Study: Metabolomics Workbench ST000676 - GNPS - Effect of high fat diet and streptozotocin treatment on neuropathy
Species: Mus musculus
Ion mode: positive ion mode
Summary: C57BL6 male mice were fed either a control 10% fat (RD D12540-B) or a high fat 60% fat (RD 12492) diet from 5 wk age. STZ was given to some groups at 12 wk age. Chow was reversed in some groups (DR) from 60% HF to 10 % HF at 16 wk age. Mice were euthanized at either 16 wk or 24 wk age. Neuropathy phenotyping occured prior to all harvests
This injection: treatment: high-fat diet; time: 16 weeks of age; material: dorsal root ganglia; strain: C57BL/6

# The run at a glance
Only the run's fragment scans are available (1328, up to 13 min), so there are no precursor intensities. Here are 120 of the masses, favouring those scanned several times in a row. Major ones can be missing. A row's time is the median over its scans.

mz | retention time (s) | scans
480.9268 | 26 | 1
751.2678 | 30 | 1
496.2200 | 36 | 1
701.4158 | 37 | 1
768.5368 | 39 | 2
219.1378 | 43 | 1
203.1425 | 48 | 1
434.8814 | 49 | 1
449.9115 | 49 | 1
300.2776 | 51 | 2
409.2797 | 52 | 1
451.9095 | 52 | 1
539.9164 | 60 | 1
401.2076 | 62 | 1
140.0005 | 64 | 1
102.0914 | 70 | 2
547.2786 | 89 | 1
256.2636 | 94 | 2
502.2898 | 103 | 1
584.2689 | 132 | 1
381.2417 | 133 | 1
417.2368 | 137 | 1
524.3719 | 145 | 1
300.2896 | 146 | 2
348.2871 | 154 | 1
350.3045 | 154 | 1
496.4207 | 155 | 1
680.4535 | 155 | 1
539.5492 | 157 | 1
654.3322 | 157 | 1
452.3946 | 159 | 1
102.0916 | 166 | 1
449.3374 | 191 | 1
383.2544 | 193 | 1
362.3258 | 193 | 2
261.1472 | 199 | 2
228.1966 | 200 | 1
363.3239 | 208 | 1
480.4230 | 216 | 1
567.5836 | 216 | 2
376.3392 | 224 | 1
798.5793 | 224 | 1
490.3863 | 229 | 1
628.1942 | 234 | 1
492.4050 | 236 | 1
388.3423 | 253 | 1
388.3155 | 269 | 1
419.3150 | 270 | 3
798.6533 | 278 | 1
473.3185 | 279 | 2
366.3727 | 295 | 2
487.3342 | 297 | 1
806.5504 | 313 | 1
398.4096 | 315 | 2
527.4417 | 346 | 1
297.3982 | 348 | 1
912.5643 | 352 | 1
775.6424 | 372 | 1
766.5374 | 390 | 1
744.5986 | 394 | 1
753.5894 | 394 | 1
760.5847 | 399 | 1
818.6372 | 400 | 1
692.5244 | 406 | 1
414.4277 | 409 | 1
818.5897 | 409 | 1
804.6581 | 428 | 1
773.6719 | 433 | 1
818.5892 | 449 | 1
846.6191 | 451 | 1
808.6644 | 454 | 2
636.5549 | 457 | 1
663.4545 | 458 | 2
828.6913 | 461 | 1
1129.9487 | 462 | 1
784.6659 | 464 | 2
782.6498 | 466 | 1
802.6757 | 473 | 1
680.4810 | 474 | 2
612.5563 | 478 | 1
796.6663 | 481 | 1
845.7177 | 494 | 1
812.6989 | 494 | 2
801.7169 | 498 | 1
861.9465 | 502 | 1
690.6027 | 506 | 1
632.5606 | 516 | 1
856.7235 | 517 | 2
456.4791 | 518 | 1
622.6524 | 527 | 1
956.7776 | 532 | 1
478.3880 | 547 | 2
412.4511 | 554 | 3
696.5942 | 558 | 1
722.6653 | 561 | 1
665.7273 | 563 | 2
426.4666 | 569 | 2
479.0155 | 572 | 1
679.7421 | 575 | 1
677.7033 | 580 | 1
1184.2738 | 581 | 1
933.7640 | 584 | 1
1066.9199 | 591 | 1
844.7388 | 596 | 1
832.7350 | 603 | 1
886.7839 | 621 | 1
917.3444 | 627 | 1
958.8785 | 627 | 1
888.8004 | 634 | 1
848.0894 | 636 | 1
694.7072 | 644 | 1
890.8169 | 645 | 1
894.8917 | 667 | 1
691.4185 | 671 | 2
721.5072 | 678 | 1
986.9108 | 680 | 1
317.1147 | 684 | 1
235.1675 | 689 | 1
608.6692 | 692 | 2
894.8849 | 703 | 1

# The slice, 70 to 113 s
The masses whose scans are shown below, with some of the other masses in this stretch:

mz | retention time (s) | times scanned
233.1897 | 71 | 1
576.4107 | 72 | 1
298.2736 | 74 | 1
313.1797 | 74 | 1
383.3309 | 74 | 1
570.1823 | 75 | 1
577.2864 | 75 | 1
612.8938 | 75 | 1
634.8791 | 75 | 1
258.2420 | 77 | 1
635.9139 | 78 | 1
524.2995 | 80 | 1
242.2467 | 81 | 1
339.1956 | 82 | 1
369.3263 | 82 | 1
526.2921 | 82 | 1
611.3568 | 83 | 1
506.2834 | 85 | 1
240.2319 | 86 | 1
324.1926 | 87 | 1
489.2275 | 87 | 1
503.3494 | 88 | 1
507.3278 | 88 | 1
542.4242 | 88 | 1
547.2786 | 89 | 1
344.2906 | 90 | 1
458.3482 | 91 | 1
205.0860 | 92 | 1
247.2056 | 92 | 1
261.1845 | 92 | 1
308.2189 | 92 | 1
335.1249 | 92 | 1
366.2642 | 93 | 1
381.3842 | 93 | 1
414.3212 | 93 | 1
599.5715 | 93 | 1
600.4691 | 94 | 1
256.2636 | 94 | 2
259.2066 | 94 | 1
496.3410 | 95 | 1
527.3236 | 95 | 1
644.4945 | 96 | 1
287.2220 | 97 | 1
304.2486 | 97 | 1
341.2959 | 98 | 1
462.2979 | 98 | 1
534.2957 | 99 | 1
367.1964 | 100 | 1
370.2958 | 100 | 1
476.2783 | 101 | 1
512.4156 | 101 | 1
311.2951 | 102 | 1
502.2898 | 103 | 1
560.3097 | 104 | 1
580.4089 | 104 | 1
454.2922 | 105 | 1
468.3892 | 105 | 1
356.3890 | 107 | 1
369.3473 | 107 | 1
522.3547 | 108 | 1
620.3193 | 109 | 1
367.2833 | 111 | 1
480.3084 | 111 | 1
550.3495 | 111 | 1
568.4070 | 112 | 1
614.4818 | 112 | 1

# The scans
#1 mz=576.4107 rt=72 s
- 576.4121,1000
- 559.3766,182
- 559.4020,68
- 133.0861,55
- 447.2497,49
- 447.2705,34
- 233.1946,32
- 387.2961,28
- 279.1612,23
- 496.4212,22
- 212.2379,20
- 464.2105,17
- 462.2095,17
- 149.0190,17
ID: The ion is C30H58NO9+. This scan alone may not settle the call.

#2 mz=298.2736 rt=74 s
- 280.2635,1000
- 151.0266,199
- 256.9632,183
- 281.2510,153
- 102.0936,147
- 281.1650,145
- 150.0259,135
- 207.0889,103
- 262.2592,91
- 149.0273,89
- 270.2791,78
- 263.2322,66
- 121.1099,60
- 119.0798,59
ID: The ion is C18H36NO2+. This scan alone may not settle the call.

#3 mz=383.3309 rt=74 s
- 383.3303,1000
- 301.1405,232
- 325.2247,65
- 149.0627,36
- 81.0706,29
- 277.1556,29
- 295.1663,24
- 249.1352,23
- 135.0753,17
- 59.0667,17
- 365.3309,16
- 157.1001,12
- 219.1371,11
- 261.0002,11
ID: Low-mass fragments fit 157.1001 C12H13+, 81.0706 C6H9+. No confident formula. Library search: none.

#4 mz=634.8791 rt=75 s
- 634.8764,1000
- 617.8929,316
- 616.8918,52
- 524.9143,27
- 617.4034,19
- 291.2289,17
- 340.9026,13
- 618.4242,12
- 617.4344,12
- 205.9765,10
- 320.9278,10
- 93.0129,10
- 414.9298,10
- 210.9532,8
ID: Reads as salt cluster ion.

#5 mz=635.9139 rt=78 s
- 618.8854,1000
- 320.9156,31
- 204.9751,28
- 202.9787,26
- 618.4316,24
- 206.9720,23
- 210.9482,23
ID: Reads as inorganic or metal-containing ion.

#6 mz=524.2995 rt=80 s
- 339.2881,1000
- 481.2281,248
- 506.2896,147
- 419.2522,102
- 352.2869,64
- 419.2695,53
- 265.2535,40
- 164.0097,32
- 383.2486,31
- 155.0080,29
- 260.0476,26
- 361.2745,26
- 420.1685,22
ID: Tentatively the lipid LPS 18:1 (C24H46NO9P, [M+H]+).
Peak formulas, by exact mass: 506.2896: C24H45NO8P+ (loss of H2O); 339.2881: C21H39O3+; 265.2535: C18H33O+

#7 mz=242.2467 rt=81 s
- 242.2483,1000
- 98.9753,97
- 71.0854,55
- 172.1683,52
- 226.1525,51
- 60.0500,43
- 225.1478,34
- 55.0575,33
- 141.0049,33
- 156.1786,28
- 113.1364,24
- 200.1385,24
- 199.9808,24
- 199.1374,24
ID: Tentative composition C15H32NO+. This scan alone may not settle the call.

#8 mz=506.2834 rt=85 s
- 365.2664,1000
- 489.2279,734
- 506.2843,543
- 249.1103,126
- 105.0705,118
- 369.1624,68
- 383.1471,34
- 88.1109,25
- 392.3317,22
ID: Mass differences fit C2H8NO4P to 365.2664. Low-mass fragments fit 105.0705 C8H9+. No confident formula. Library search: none.

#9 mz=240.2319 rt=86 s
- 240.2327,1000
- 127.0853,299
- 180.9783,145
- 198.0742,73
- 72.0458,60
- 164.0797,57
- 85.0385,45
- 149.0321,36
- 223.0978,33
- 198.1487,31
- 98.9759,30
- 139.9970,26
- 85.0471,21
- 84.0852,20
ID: Tentative composition C15H30NO+. Another ion of the same compound would help confirm this.

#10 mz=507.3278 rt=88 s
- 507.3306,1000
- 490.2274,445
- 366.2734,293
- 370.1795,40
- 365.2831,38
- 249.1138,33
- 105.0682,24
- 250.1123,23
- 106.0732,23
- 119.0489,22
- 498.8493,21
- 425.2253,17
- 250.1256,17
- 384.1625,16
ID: Tentative composition C27H48NaO7+. Another ion of the same compound would help confirm this.

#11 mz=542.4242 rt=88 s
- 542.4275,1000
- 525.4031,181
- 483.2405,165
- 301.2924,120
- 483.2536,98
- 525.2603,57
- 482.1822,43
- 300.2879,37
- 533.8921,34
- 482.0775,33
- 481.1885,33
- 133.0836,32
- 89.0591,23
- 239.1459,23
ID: Tentative composition C27H60NO9+. This scan alone may not settle the call.

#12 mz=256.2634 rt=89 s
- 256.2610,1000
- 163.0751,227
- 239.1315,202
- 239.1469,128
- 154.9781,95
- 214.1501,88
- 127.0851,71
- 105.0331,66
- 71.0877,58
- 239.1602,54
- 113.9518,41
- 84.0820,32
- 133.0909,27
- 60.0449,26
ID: Low-mass fragments fit 60.0449 C2H6NO+. No confident formula. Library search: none.

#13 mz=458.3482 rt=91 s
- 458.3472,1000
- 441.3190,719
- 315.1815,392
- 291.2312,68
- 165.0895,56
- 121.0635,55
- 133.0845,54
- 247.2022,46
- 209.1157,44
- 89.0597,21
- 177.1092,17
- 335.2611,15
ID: Tentative composition C25H48NO6+. This scan alone may not settle the call.
Peak formulas, by exact mass: 458.3472: C25H48NO6+ precursor; 441.3190: C25H45O6+ (loss of NH3); 315.1815: C16H27O6+; 209.1157: C12H17O3+
Ranked candidates for C25H44O6 [M+NH4]+: 0.10 CCCCCCCCCc1ccc(OCCOCCOCCOCCOCCO)cc1; 0.03 CCCCCCC(C)(C)c1ccc(OCCOCCOCCOCCOCCO)cc1; 0.87 other

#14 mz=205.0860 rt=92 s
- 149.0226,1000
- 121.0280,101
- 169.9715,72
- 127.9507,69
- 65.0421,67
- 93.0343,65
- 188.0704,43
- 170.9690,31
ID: [M+H-H2O]+ of C12H14O4; probably Monobutyl phthalate, CCCCOC(=O)c1ccccc1C(=O)O or a near isomer. Likely class: Benzene and substituted derivatives.
Peak formulas, by exact mass: 149.0226: C8H5O3+ (loss of C4H8); 121.0280: C7H5O2+ (loss of C5H8O); 93.0343: C6H5O+
Ranked candidates for C12H14O4 [M+H-H2O]+: 0.38 Monobutyl phthalate, CCCCOC(=O)c1ccccc1C(=O)O; 0.62 other

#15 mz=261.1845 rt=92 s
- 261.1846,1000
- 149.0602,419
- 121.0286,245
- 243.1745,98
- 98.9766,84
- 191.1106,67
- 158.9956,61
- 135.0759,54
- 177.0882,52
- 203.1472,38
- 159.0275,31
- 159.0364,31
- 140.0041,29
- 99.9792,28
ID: Mass differences fit H2O to 243.1745. Formula candidates: C17H25O2+, score 0.87. If C17H25O2+: assigned product ions: 243.1745 C17H23O+, 149.0602 C9H9O2+, 121.0286 C7H5O2+. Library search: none.

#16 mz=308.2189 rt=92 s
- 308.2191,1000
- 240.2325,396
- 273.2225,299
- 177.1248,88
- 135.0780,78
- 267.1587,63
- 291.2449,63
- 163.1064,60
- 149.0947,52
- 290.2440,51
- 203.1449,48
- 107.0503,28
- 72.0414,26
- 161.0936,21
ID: The ion is C16H31NNaO3+. Another ion of the same compound would help confirm this.

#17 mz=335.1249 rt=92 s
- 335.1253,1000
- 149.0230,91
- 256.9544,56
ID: [M+Na]+ of C19H20O4; probably Benzyl butyl phthalate, CCCCOC(=O)c1ccccc1C(=O)OCc1ccccc1 or a near isomer. Another ion of the same compound would help confirm this.
Peak formulas, by exact mass: 335.1253: C19H20NaO4+ precursor; 149.0230: C8H5O3+

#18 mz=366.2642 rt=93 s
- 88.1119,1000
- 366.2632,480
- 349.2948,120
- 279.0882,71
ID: Tentative composition C21H36NO4+.
Peak formulas, by exact mass: 366.2632: C21H36NO4+ precursor; 88.1119: C5H14N+

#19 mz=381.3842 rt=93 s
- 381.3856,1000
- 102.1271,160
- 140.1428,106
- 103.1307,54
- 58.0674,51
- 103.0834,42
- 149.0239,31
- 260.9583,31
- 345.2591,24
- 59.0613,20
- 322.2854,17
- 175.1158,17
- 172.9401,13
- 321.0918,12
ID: Low-mass fragments fit 140.1428 C9H18N+, 102.1271 C6H16N+. No confident formula. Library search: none.

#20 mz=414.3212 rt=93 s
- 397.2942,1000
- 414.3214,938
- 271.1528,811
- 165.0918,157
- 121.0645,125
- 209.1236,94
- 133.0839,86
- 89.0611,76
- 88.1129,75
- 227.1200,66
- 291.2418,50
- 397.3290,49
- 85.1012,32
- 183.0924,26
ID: Tentatively CCCCCCC(C)(C)c1ccc(OCCOCCOCCOCCO)cc1 or a related isomer (C23H40O5, [M+NH4]+).
Peak formulas, by exact mass: 414.3214: C23H44NO5+ precursor; 397.2942: C23H41O5+ (loss of NH3); 271.1528: C14H23O5+; 121.0645: C8H9O+
Ranked candidates for C23H40O5 [M+NH4]+: 0.43 CCCCCCC(C)(C)c1ccc(OCCOCCOCCOCCO)cc1; 0.14 nonoxynol 4, CCCCCCCCCc1ccc(OCCOCCOCCOCCO)cc1; 0.03 CCCCCC(C)(CC)c1ccc(OCCOCCOCCOCCO)cc1; 0.40 other

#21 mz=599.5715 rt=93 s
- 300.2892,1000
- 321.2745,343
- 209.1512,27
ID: Tentative composition C36H75N2O4+.
Peak formulas, by exact mass: 321.2745: C16H37N2O4+; 300.2892: C18H38NO2+

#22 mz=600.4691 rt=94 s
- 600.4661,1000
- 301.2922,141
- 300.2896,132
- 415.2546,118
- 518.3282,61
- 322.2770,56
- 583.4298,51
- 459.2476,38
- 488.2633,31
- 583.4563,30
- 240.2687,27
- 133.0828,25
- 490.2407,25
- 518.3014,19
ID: Tentative composition C30H66NO10+.

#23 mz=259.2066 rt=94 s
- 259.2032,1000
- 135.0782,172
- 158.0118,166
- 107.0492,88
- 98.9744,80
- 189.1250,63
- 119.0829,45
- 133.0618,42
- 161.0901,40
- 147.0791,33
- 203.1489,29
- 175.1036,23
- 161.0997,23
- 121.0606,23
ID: Low-mass fragments fit 107.0492 C7H7O+. No confident formula. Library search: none.

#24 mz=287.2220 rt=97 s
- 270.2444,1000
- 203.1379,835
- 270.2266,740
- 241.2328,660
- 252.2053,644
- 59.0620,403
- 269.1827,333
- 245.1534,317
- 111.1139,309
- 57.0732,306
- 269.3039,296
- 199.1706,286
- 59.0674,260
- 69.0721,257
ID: Tentative composition C16H31O4+. This scan alone may not settle the call. Much of the strong signal is not assigned to this ion.

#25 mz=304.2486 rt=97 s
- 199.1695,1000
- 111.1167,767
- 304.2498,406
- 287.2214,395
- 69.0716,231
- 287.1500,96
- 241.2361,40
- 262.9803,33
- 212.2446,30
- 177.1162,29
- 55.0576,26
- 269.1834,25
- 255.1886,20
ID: Likely 2,2,4-Trimethyl-1,3-pentadienol diisobutyrate, CC(C)C(=O)OCC(C)(C)C(OC(=O)C(C)C)C(C)C (C16H30O4, [M+NH4]+). Likely class: Carboxylic acids and derivatives.
Peak formulas, by exact mass: 304.2498: C16H34NO4+ precursor; 287.2214: C16H31O4+ (loss of NH3); 199.1695: C12H23O2+; 111.1167: C8H15+
Ranked candidates for C16H30O4 [M+NH4]+: 0.88 2,2,4-Trimethyl-1,3-pentadienol diisobutyrate, CC(C)C(=O)OCC(C)(C)C(OC(=O)C(C)C)C(C)C; 0.12 other

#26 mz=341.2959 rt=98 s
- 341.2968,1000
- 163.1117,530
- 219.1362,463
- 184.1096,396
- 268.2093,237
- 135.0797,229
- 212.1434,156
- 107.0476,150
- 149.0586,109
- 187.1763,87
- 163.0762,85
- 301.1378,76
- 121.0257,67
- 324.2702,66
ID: Mass differences fit NH3 to 324.2702. No confident formula. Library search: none.

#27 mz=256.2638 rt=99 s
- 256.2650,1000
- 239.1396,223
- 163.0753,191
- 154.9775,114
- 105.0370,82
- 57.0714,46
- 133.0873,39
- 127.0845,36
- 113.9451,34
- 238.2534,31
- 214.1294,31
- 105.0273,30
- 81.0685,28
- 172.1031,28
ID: Tentative composition C16H34NO+. This spectrum alone may not be enough to confirm it.

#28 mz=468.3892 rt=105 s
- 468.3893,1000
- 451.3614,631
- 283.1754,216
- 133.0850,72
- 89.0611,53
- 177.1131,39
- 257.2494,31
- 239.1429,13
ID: C24H54NO7+; most likely C24H50O7 as [M+NH4]+. No structure assigned. Likely class: Organooxygen compounds.
Peak formulas, by exact mass: 468.3893: C24H54NO7+ precursor; 451.3614: C24H51O7+ (loss of NH3); 283.1754: C12H27O7+
Ranked candidates for C24H50O7 [M+NH4]+: 0.45 Hexaethylene glycol monododecyl ether, CCCCCCCCCCCCOCCOCCOCCOCCOCCOCCO; 0.04 CCCCCCCCCCC(C)OCCOCCOCCOCCOCCOCCO (in silico); 0.03 CCCCCCCC(CCCC)OCCOCCOCCOCCOCCOCCO; 0.48 other

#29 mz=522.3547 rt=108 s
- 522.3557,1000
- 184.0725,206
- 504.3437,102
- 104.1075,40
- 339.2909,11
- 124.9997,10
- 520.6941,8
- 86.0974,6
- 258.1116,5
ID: LPC 18:1, C26H52NO7P, [M+H]+; lysophosphatidylcholine by its class-specific fragments.
Peak formulas, by exact mass: 522.3557: C26H53NO7P+ precursor; 504.3437: C26H51NO6P+ (loss of H2O); 184.0725: C5H15NO4P+; 124.9997: C2H6O4P+; 104.1075: C5H14NO+

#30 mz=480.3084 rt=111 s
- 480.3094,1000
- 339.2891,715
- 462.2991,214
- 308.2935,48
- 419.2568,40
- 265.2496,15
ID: Lipid: LPE 18:1 (C23H46NO7P, [M+H]+).
Peak formulas, by exact mass: 480.3094: C23H47NO7P+ precursor; 462.2991: C23H45NO6P+ (loss of H2O); 419.2568: C21H40O6P+ (loss of C2H7NO); 339.2891: C21H39O3+; 308.2935: C20H38NO+

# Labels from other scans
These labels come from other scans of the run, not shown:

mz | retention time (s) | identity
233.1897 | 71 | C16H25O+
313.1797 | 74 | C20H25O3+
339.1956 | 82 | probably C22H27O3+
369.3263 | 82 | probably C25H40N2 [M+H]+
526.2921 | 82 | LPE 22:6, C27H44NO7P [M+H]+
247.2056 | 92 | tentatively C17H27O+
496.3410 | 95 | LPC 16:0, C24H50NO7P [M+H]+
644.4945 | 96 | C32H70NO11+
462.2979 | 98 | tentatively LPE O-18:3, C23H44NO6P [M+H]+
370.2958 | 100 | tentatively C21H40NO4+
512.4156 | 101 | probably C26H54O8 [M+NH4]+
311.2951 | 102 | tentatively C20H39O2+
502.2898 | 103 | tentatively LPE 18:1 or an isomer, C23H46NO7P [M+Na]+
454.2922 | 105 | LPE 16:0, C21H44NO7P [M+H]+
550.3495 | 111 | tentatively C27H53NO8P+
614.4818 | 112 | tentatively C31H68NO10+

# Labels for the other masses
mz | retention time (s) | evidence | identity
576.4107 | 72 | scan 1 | probably C30H58NO9+
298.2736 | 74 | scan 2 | probably C18H36NO2+
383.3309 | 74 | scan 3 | not assigned
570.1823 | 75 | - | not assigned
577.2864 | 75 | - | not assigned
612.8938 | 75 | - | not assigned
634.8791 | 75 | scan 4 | probably a salt cluster ion
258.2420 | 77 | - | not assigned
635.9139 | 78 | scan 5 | probably an inorganic or metal-containing ion
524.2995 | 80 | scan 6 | tentatively LPS 18:1, C24H46NO9P [M+H]+
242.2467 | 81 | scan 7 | tentatively C15H32NO+
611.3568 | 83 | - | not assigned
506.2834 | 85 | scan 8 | not assigned
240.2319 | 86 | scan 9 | tentatively C15H30NO+
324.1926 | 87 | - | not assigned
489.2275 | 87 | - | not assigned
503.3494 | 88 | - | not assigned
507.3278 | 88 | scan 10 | tentatively C27H48NaO7+
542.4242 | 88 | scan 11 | tentatively C27H60NO9+
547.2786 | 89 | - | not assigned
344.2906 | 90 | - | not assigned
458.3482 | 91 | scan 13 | tentatively C25H48NO6+
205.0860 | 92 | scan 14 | likely Monobutyl phthalate or an isomer, C12H14O4 [M+H-H2O]+, usually a lab contaminant
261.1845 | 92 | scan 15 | not assigned
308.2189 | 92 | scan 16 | probably C16H31NNaO3+
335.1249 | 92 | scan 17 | likely Benzyl butyl phthalate or an isomer, C19H20O4 [M+Na]+, usually a lab contaminant
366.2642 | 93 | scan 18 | tentatively C21H36NO4+
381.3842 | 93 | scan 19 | not assigned
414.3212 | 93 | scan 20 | tentatively CCCCCCC(C)(C)c1ccc(OCCOCCOCCOCCO)cc1 or an isomer, C23H40O5 [M+NH4]+, usually a lab contaminant
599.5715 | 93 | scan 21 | tentatively C36H75N2O4+
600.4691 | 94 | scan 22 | tentatively C30H66NO10+
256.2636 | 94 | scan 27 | tentatively C16H34NO+
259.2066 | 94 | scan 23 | not assigned
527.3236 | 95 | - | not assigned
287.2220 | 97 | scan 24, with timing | probably [M+H]+ of the molecule that gives 304.2486 (C16H30O4), usually a lab contaminant
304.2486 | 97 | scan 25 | likely 2,2,4-Trimethyl-1,3-pentadienol diisobutyrate, C16H30O4 [M+NH4]+, usually a lab contaminant
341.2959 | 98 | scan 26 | not assigned
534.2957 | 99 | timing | probably [M+K]+ of the molecule that gives 496.3410 (LPC 16:0)
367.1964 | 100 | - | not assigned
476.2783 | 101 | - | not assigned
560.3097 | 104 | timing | probably [M+K]+ of the molecule that gives 522.3547 (LPC 18:1)
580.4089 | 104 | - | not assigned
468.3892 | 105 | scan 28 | probably C24H50O7 [M+NH4]+
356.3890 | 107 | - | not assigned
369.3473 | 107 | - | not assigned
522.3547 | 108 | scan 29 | LPC 18:1, C26H52NO7P [M+H]+
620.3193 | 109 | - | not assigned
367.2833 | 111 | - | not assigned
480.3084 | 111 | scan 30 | LPE 18:1, C23H46NO7P [M+H]+
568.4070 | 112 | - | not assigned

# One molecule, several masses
- At 95 s, 2 masses probably come from one molecule, LPC 16:0 (C24H50NO7P): 496.3410 [M+H]+ and 534.2957 [M+K]+.
- At 97 s, 2 masses probably come from one molecule, likely 2,2,4-Trimethyl-1,3-pentadienol diisobutyrate (C16H30O4), usually a lab contaminant: 304.2486 [M+NH4]+ and 287.2220 [M+H]+.
- At 108 s, 2 masses probably come from one molecule, LPC 18:1 (C26H52NO7P): 522.3547 [M+H]+ and 560.3097 [M+K]+.